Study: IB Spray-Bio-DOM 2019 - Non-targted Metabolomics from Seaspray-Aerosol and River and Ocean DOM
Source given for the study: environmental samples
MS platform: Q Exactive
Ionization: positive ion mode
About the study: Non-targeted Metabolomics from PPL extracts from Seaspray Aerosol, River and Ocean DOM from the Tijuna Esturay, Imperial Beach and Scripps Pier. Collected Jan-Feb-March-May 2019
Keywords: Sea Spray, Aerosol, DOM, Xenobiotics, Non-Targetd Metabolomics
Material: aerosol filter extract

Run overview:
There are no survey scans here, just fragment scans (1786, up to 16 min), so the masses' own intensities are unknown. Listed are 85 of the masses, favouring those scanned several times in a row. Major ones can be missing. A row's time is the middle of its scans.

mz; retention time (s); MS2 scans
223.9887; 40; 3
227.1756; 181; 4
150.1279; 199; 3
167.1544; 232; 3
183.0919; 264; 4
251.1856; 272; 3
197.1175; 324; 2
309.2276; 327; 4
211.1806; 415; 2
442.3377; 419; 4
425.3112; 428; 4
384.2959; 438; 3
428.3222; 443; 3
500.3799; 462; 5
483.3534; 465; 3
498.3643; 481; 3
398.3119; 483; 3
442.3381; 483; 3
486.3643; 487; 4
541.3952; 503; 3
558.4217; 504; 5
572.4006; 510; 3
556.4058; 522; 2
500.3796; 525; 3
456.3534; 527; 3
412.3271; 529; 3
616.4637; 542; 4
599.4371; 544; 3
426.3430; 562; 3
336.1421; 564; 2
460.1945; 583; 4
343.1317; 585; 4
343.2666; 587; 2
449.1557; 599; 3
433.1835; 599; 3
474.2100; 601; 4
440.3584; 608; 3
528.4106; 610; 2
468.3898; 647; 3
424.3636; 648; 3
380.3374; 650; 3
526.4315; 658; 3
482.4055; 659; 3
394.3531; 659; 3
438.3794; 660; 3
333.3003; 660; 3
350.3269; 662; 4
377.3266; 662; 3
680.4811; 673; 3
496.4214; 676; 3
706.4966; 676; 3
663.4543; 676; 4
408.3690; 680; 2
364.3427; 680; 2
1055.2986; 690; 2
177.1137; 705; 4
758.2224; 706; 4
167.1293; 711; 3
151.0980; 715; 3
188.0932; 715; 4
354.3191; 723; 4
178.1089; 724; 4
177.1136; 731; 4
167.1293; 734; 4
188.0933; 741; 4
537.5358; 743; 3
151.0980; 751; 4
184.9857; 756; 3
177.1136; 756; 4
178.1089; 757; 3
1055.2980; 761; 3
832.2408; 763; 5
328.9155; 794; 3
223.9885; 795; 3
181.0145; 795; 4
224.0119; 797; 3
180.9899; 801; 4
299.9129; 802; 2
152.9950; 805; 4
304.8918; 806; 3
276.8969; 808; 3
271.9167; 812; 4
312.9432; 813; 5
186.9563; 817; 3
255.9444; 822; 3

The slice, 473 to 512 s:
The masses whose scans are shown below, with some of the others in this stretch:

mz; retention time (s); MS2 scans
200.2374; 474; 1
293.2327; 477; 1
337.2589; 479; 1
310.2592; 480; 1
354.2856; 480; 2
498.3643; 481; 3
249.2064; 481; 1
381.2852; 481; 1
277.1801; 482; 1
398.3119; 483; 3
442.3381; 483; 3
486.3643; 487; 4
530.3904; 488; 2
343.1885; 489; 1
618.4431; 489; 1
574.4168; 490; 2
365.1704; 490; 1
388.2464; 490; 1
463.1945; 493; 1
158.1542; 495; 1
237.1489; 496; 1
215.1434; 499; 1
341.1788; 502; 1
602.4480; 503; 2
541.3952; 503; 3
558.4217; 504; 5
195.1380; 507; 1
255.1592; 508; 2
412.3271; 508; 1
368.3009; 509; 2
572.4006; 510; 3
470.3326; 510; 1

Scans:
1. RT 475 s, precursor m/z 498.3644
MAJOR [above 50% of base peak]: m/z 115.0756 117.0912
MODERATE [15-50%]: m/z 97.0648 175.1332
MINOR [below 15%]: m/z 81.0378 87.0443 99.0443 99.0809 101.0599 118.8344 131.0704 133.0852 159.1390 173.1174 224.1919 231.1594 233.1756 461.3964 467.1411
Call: Likely formula C24H48O9 ([M+NH4]+, ion C24H52NO9+).
Assigned peaks: 97.0648 C6H9O+; 115.0756 C6H11O2+; 117.0912 C6H13O2+; 131.0704 C6H11O3+; 173.1174 C9H17O3+; 175.1332 C9H19O3+; 233.1756 C12H25O4+

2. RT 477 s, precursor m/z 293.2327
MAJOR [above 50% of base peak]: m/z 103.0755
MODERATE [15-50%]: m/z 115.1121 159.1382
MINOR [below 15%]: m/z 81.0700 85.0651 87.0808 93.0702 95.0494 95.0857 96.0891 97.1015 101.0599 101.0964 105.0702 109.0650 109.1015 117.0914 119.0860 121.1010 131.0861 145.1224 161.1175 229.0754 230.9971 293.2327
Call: Likely formula C15H32O5 ([M+H]+, ion C15H33O5+). Class: Organooxygen compounds.
Assigned peaks: 87.0808 C5H11O+; 95.0857 C7H11+; 101.0599 C5H9O2+; 101.0964 C6H13O+; 103.0755 C5H11O2+; 109.1015 C8H13+; 115.1121 C7H15O+; 117.0914 C6H13O2+; 145.1224 C8H17O2+; 159.1382 C9H19O2+; 161.1175 C8H17O3+; 293.2327 C15H33O5+ precursor

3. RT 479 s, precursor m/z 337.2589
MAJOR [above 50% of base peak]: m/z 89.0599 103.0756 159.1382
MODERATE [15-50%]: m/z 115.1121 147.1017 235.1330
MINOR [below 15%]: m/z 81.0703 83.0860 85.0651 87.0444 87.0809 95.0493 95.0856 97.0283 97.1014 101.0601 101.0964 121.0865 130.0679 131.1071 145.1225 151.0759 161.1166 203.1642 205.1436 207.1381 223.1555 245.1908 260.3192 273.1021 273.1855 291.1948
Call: Likely formula C17H36O6 ([M+H]+, ion C17H37O6+).
Assigned peaks: 83.0860 C6H11+; 87.0444 C4H7O2+; 87.0809 C5H11O+; 89.0599 C4H9O2+; 97.0283 C5H5O2+; 101.0601 C5H9O2+; 101.0964 C6H13O+; 103.0756 C5H11O2+; 115.1121 C7H15O+; 131.1071 C7H15O2+; 145.1225 C8H17O2+; 147.1017 C7H15O3+; 151.0759 C9H11O2+; 159.1382 C9H19O2+; 205.1436 C10H21O4+

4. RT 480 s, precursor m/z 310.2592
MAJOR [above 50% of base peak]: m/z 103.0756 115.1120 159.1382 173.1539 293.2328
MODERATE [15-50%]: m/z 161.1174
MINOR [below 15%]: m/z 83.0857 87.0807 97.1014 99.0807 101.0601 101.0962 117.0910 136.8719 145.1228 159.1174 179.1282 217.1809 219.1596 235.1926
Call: Comes out with scan 2, and the two masses fit one molecule, C15H32O5, as [M+H]+ there and [M+NH4]+ here. So this ion is probably C15H36NO5+.
Structure candidates for C15H32O5 [M+NH4]+, most likely first: CCCCOCCCOCCCOCCOCCCO (in silico): 0.07; CCCCOCCCOCCCOCCOCCOC (in silico): 0.04; none of these: 0.89
Assigned peaks: 87.0807 C5H11O+; 101.0601 C5H9O2+; 101.0962 C6H13O+; 103.0756 C5H11O2+; 115.1120 C7H15O+; 117.0910 C6H13O2+; 145.1228 C8H17O2+; 159.1382 C9H19O2+; 161.1174 C8H17O3+; 179.1282 C8H19O4+; 217.1809 C12H25O3+; 293.2328 C15H33O5+ (NH3 lost)

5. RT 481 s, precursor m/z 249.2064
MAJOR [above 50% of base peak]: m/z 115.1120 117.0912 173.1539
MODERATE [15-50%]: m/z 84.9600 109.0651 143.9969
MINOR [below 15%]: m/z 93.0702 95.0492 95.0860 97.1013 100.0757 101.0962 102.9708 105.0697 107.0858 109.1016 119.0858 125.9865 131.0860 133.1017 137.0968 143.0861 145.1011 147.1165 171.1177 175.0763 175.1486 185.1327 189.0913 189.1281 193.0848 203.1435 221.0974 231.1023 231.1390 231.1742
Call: Likely formula C13H28O4 ([M+H]+, ion C13H29O4+). Class: Organooxygen compounds.
Assigned peaks: 93.0702 C7H9+; 95.0492 C6H7O+; 95.0860 C7H11+; 97.1013 C7H13+; 101.0962 C6H13O+; 105.0697 C8H9+; 107.0858 C8H11+; 109.0651 C7H9O+; 109.1016 C8H13+; 115.1120 C7H15O+; 117.0912 C6H13O2+; 119.0858 C9H11+; 133.1017 C10H13+; 147.1165 C11H15+; 173.1539 C10H21O2+ (C3H8O2 lost)

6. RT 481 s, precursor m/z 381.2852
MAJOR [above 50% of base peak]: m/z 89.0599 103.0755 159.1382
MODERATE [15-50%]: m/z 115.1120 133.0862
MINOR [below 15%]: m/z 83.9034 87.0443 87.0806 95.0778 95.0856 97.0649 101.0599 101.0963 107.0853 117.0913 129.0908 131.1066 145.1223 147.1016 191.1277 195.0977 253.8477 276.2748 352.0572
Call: Likely formula C19H40O7 ([M+H]+, ion C19H41O7+). Class: Organooxygen compounds.
Assigned peaks: 87.0443 C4H7O2+; 87.0806 C5H11O+; 89.0599 C4H9O2+; 95.0856 C7H11+; 97.0649 C6H9O+; 101.0599 C5H9O2+; 101.0963 C6H13O+; 103.0755 C5H11O2+; 115.1120 C7H15O+; 117.0913 C6H13O2+; 129.0908 C7H13O2+; 131.1066 C7H15O2+; 133.0862 C6H13O3+; 145.1223 C8H17O2+; 147.1016 C7H15O3+; 159.1382 C9H19O2+; 191.1277 C9H19O4+

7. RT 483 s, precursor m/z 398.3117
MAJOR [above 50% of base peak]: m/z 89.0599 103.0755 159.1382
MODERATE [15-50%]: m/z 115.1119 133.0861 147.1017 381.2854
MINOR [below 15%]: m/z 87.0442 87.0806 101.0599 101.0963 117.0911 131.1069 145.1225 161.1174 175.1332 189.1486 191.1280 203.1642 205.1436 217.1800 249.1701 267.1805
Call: Comes out with scan 6, and the two masses fit one molecule, C19H40O7, as [M+H]+ there and [M+NH4]+ here. That would make the ion C19H44NO7+.
Assigned peaks: 87.0442 C4H7O2+; 87.0806 C5H11O+; 89.0599 C4H9O2+; 101.0599 C5H9O2+; 101.0963 C6H13O+; 103.0755 C5H11O2+; 115.1119 C7H15O+; 131.1069 C7H15O2+; 133.0861 C6H13O3+; 145.1225 C8H17O2+; 147.1017 C7H15O3+; 159.1382 C9H19O2+; 191.1280 C9H19O4+; 267.1805 C12H27O6+; 381.2854 C19H41O7+ (NH3 lost)

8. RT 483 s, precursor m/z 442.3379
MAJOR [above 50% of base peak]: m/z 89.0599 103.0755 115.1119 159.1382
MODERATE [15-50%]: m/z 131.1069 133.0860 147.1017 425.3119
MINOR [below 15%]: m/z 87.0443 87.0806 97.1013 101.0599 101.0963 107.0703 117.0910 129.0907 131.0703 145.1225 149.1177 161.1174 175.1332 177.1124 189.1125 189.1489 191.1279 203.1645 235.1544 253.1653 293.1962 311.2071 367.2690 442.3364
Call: Likely formula C21H44O8 ([M+NH4]+, ion C21H48NO8+). Class: Organooxygen compounds.
Assigned peaks: 87.0443 C4H7O2+; 87.0806 C5H11O+; 89.0599 C4H9O2+; 101.0599 C5H9O2+; 101.0963 C6H13O+; 103.0755 C5H11O2+; 115.1119 C7H15O+; 117.0910 C6H13O2+; 131.1069 C7H15O2+; 133.0860 C6H13O3+; 145.1225 C8H17O2+; 147.1017 C7H15O3+; 159.1382 C9H19O2+; 175.1332 C9H19O3+; 177.1124 C8H17O4+; 189.1489 C10H21O3+; 191.1279 C9H19O4+; 203.1645 C11H23O3+; 235.1544 C11H23O5+; 311.2071 C14H31O7+; 425.3119 C21H45O8+ (NH3 lost); 442.3364 C21H48NO8+ precursor

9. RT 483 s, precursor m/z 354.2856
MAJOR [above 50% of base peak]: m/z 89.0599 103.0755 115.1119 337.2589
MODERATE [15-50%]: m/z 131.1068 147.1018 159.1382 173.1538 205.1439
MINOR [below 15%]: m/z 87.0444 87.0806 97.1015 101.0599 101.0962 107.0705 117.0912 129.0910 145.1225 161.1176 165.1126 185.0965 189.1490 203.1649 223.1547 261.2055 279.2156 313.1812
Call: Appears at about the same time as scan 3, and together they fit one molecule, C17H36O6, as [M+H]+ there and [M+NH4]+ here. The ion is then C17H40NO6+.
Assigned peaks: 87.0444 C4H7O2+; 87.0806 C5H11O+; 89.0599 C4H9O2+; 101.0962 C6H13O+; 103.0755 C5H11O2+; 115.1119 C7H15O+; 117.0912 C6H13O2+; 131.1068 C7H15O2+; 147.1018 C7H15O3+; 159.1382 C9H19O2+; 165.1126 C7H17O4+; 173.1538 C10H21O2+; 189.1490 C10H21O3+; 223.1547 C10H23O5+; 337.2589 C17H37O6+ (NH3 lost)

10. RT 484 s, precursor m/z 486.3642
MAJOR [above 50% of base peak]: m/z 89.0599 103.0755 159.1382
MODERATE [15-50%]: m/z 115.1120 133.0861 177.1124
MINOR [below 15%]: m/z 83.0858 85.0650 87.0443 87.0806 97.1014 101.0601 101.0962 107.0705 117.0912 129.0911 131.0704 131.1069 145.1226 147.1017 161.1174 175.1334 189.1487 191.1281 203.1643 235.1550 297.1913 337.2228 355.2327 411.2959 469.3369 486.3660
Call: Likely formula C23H48O9 ([M+NH4]+, ion C23H52NO9+). Class: Organooxygen compounds.
Assigned peaks: 87.0443 C4H7O2+; 87.0806 C5H11O+; 89.0599 C4H9O2+; 101.0601 C5H9O2+; 101.0962 C6H13O+; 103.0755 C5H11O2+; 115.1120 C7H15O+; 117.0912 C6H13O2+; 129.0911 C7H13O2+; 131.1069 C7H15O2+; 133.0861 C6H13O3+; 145.1226 C8H17O2+; 147.1017 C7H15O3+; 159.1382 C9H19O2+; 175.1334 C9H19O3+; 177.1124 C8H17O4+; 189.1487 C10H21O3+; 191.1281 C9H19O4+; 203.1643 C11H23O3+; 235.1550 C11H23O5+; 355.2327 C16H35O8+; 469.3369 C23H49O9+ (NH3 lost); 486.3660 C23H52NO9+ precursor

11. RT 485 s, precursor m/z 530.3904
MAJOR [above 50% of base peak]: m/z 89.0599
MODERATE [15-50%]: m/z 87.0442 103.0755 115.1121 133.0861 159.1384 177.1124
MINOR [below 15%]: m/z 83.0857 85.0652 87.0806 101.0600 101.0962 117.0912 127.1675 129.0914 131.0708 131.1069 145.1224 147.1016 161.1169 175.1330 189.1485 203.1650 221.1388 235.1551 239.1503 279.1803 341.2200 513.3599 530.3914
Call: Likely formula C25H52O10 ([M+NH4]+, ion C25H56NO10+). Class: Organooxygen compounds.
Assigned peaks: 87.0442 C4H7O2+; 87.0806 C5H11O+; 89.0599 C4H9O2+; 101.0600 C5H9O2+; 101.0962 C6H13O+; 103.0755 C5H11O2+; 115.1121 C7H15O+; 117.0912 C6H13O2+; 131.1069 C7H15O2+; 133.0861 C6H13O3+; 145.1224 C8H17O2+; 147.1016 C7H15O3+; 159.1384 C9H19O2+; 175.1330 C9H19O3+; 177.1124 C8H17O4+; 189.1485 C10H21O3+; 203.1650 C11H23O3+; 221.1388 C10H21O5+; 530.3914 C25H56NO10+ precursor

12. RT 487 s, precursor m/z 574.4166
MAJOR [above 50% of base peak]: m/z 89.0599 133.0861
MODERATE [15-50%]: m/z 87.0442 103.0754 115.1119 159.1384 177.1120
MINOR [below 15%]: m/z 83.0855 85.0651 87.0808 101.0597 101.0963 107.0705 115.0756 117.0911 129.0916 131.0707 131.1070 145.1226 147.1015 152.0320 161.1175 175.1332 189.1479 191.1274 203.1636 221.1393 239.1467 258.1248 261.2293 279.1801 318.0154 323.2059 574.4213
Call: Likely formula C27H56O11 ([M+NH4]+, ion C27H60NO11+). Class: Organooxygen compounds.
Assigned peaks: 87.0442 C4H7O2+; 87.0808 C5H11O+; 89.0599 C4H9O2+; 101.0597 C5H9O2+; 101.0963 C6H13O+; 103.0754 C5H11O2+; 107.0705 C4H11O3+; 115.0756 C6H11O2+; 115.1119 C7H15O+; 117.0911 C6H13O2+; 131.0707 C6H11O3+; 131.1070 C7H15O2+; 133.0861 C6H13O3+; 145.1226 C8H17O2+; 147.1015 C7H15O3+; 159.1384 C9H19O2+; 161.1175 C8H17O3+; 175.1332 C9H19O3+; 177.1120 C8H17O4+; 221.1393 C10H21O5+; 279.1801 C13H27O6+; 574.4213 C27H60NO11+ precursor

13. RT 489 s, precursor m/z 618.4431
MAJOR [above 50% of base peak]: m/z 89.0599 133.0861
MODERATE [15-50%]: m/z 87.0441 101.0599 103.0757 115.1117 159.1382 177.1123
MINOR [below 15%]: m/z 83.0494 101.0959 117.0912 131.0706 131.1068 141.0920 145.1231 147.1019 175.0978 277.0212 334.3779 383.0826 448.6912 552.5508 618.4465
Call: Likely formula C29H60O12 ([M+NH4]+, ion C29H64NO12+). Class: Organooxygen compounds.
Assigned peaks: 83.0494 C5H7O+; 87.0441 C4H7O2+; 89.0599 C4H9O2+; 101.0599 C5H9O2+; 103.0757 C5H11O2+; 115.1117 C7H15O+; 117.0912 C6H13O2+; 131.0706 C6H11O3+; 131.1068 C7H15O2+; 133.0861 C6H13O3+; 145.1231 C8H17O2+; 147.1019 C7H15O3+; 159.1382 C9H19O2+; 177.1123 C8H17O4+; 618.4465 C29H64NO12+ precursor

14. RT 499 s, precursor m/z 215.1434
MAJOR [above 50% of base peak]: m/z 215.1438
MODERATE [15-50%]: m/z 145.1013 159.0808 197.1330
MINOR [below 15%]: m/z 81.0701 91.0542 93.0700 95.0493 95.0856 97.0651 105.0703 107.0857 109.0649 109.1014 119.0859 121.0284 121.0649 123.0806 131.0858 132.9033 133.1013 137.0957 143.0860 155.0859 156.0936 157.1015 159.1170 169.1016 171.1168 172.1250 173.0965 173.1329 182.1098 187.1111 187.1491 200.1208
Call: Ion formula C15H19O+; adduct and structure open. Class: Prenol lipids.
Assigned peaks: 81.0701 C6H9+; 91.0542 C7H7+; 93.0700 C7H9+; 95.0493 C6H7O+; 95.0856 C7H11+; 97.0651 C6H9O+; 105.0703 C8H9+; 107.0857 C8H11+; 109.0649 C7H9O+; 109.1014 C8H13+; 119.0859 C9H11+ (C6H8O lost); 121.0649 C8H9O+ (C7H10 lost); 123.0806 C8H11O+ (C7H8 lost); 131.0858 C10H11+ (C5H8O lost); 133.1013 C10H13+ (C5H6O lost); 137.0957 C9H13O+ (C6H6 lost); 143.0860 C11H11+ (C4H8O lost); 145.1013 C11H13+ (C4H6O lost); 155.0859 C12H11+ (C3H8O lost); 156.0936 C12H12+•; 157.1015 C12H13+ (C3H6O lost); 159.0808 C11H11O+ (C4H8 lost); 159.1170 C12H15+ (C3H4O lost); 169.1016 C13H13+ (C2H6O lost); 171.1168 C13H15+ (C2H4O lost); 172.1250 C13H16+•; 173.0965 C12H13O+ (C3H6 lost); 173.1329 C13H17+ (C2H2O lost); 182.1098 C14H14+•; 187.1111 C13H15O+ (C2H4 lost); 187.1491 C14H19+ (CO lost); 197.1330 C15H17+ (H2O lost); 200.1208 C14H16O+•; 215.1438 C15H19O+ precursor

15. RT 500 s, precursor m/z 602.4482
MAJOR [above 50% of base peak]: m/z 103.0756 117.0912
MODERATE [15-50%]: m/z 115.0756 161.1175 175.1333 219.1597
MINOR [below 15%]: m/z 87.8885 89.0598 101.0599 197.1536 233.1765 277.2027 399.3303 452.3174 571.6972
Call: Likely formula C29H60O11 ([M+NH4]+, ion C29H64NO11+).
Assigned peaks: 89.0598 C4H9O2+; 101.0599 C5H9O2+; 103.0756 C5H11O2+; 115.0756 C6H11O2+; 117.0912 C6H13O2+; 161.1175 C8H17O3+; 175.1333 C9H19O3+; 197.1536 C12H21O2+; 219.1597 C11H23O4+

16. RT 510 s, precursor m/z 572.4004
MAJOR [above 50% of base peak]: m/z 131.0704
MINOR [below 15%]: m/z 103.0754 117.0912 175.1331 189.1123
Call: Likely formula C27H54O11 ([M+NH4]+, ion C27H58NO11+). Class: Organooxygen compounds.
Structure candidates for C27H54O11 [M+NH4]+, most likely first: CC(O)COC(C)COC(C)COC(C)COC(C)COC(C)COC(C)COC(C)COC(C)C(=O)O (in silico): 0.21; CC(O)COC(C)COC(C)COC(C)C(=O)OC(C)COC(C)COC(C)COC(C)COC(C)CO: 0.06; CC(O)COC(C)COC(C)COC(C)COC(C)COC(C)COC(C)COC(C)COCCC(=O)O: 0.04; none of these: 0.69
Assigned peaks: 103.0754 C5H11O2+; 117.0912 C6H13O2+; 131.0704 C6H11O3+; 189.1123 C9H17O4+

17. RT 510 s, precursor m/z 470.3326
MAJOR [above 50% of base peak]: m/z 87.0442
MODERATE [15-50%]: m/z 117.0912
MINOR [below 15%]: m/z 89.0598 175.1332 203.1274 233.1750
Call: Likely formula C22H44O9 ([M+NH4]+, ion C22H48NO9+).
Assigned peaks: 87.0442 C4H7O2+; 117.0912 C6H13O2+; 175.1332 C9H19O3+; 203.1274 C10H19O4+; 233.1750 C12H25O4+

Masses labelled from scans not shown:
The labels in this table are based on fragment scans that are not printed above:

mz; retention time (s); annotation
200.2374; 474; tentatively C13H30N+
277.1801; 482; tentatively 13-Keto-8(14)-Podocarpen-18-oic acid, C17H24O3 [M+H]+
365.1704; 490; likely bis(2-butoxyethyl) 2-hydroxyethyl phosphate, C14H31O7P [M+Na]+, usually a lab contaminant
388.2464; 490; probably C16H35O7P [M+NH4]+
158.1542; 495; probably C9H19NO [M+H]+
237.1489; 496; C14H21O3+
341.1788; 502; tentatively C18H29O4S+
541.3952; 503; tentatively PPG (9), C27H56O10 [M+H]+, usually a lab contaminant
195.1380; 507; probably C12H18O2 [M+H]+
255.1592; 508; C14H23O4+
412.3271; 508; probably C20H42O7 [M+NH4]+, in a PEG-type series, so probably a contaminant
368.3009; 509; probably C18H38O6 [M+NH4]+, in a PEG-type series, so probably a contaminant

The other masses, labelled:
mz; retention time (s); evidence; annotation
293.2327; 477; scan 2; probably C15H32O5 [M+H]+
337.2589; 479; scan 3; probably C17H36O6 [M+H]+
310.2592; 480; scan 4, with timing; probably [M+NH4]+ of the molecule that gives 293.2327 (C15H32O5)
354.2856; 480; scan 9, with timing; probably [M+NH4]+ of the molecule that gives 337.2589 (C17H36O6)
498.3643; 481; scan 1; probably C24H48O9 [M+NH4]+
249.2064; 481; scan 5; probably C13H28O4 [M+H]+
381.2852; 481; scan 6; probably C19H40O7 [M+H]+
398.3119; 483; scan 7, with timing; probably [M+NH4]+ of the molecule that gives 381.2852 (C19H40O7)
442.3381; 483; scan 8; probably C21H44O8 [M+NH4]+, in a PEG-type series, so probably a contaminant
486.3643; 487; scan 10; probably C23H48O9 [M+NH4]+, in a PEG-type series, so probably a contaminant
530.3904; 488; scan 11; probably C25H52O10 [M+NH4]+, in a PEG-type series, so probably a contaminant
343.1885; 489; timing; probably [M+H]+ of the molecule that gives 365.1704 (likely bis(2-butoxyethyl) 2-hydroxyethyl phosphate), usually a lab contaminant
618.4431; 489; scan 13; probably C29H60O12 [M+NH4]+, in a PEG-type series, so probably a contaminant
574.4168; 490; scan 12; probably C27H56O11 [M+NH4]+, in a PEG-type series, so probably a contaminant
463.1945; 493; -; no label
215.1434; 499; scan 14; C15H19O+
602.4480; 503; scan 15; probably C29H60O11 [M+NH4]+
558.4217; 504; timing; probably [M+NH4]+ of the molecule that gives 541.3952 (tentatively PPG (9)), usually a lab contaminant
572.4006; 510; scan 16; probably C27H54O11 [M+NH4]+
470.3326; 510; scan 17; probably C22H44O9 [M+NH4]+

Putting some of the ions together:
- At 477 s, 2 masses probably come from one molecule, C15H32O5: 293.2327 [M+H]+ and 310.2592 [M+NH4]+.
- At 479 s, 2 masses probably come from one molecule, C17H36O6: 337.2589 [M+H]+ and 354.2856 [M+NH4]+.
- At 481 s, 2 masses probably come from one molecule, C19H40O7: 381.2852 [M+H]+ and 398.3119 [M+NH4]+.
- At 490 s, 2 masses probably come from one molecule, likely bis(2-butoxyethyl) 2-hydroxyethyl phosphate (C14H31O7P), usually a lab contaminant: 365.1704 [M+Na]+ and 343.1885 [M+H]+.
- At 503 s, 2 masses probably come from one molecule, tentatively PPG (9) (C27H56O10), usually a lab contaminant: 541.3952 [M+H]+ and 558.4217 [M+NH4]+.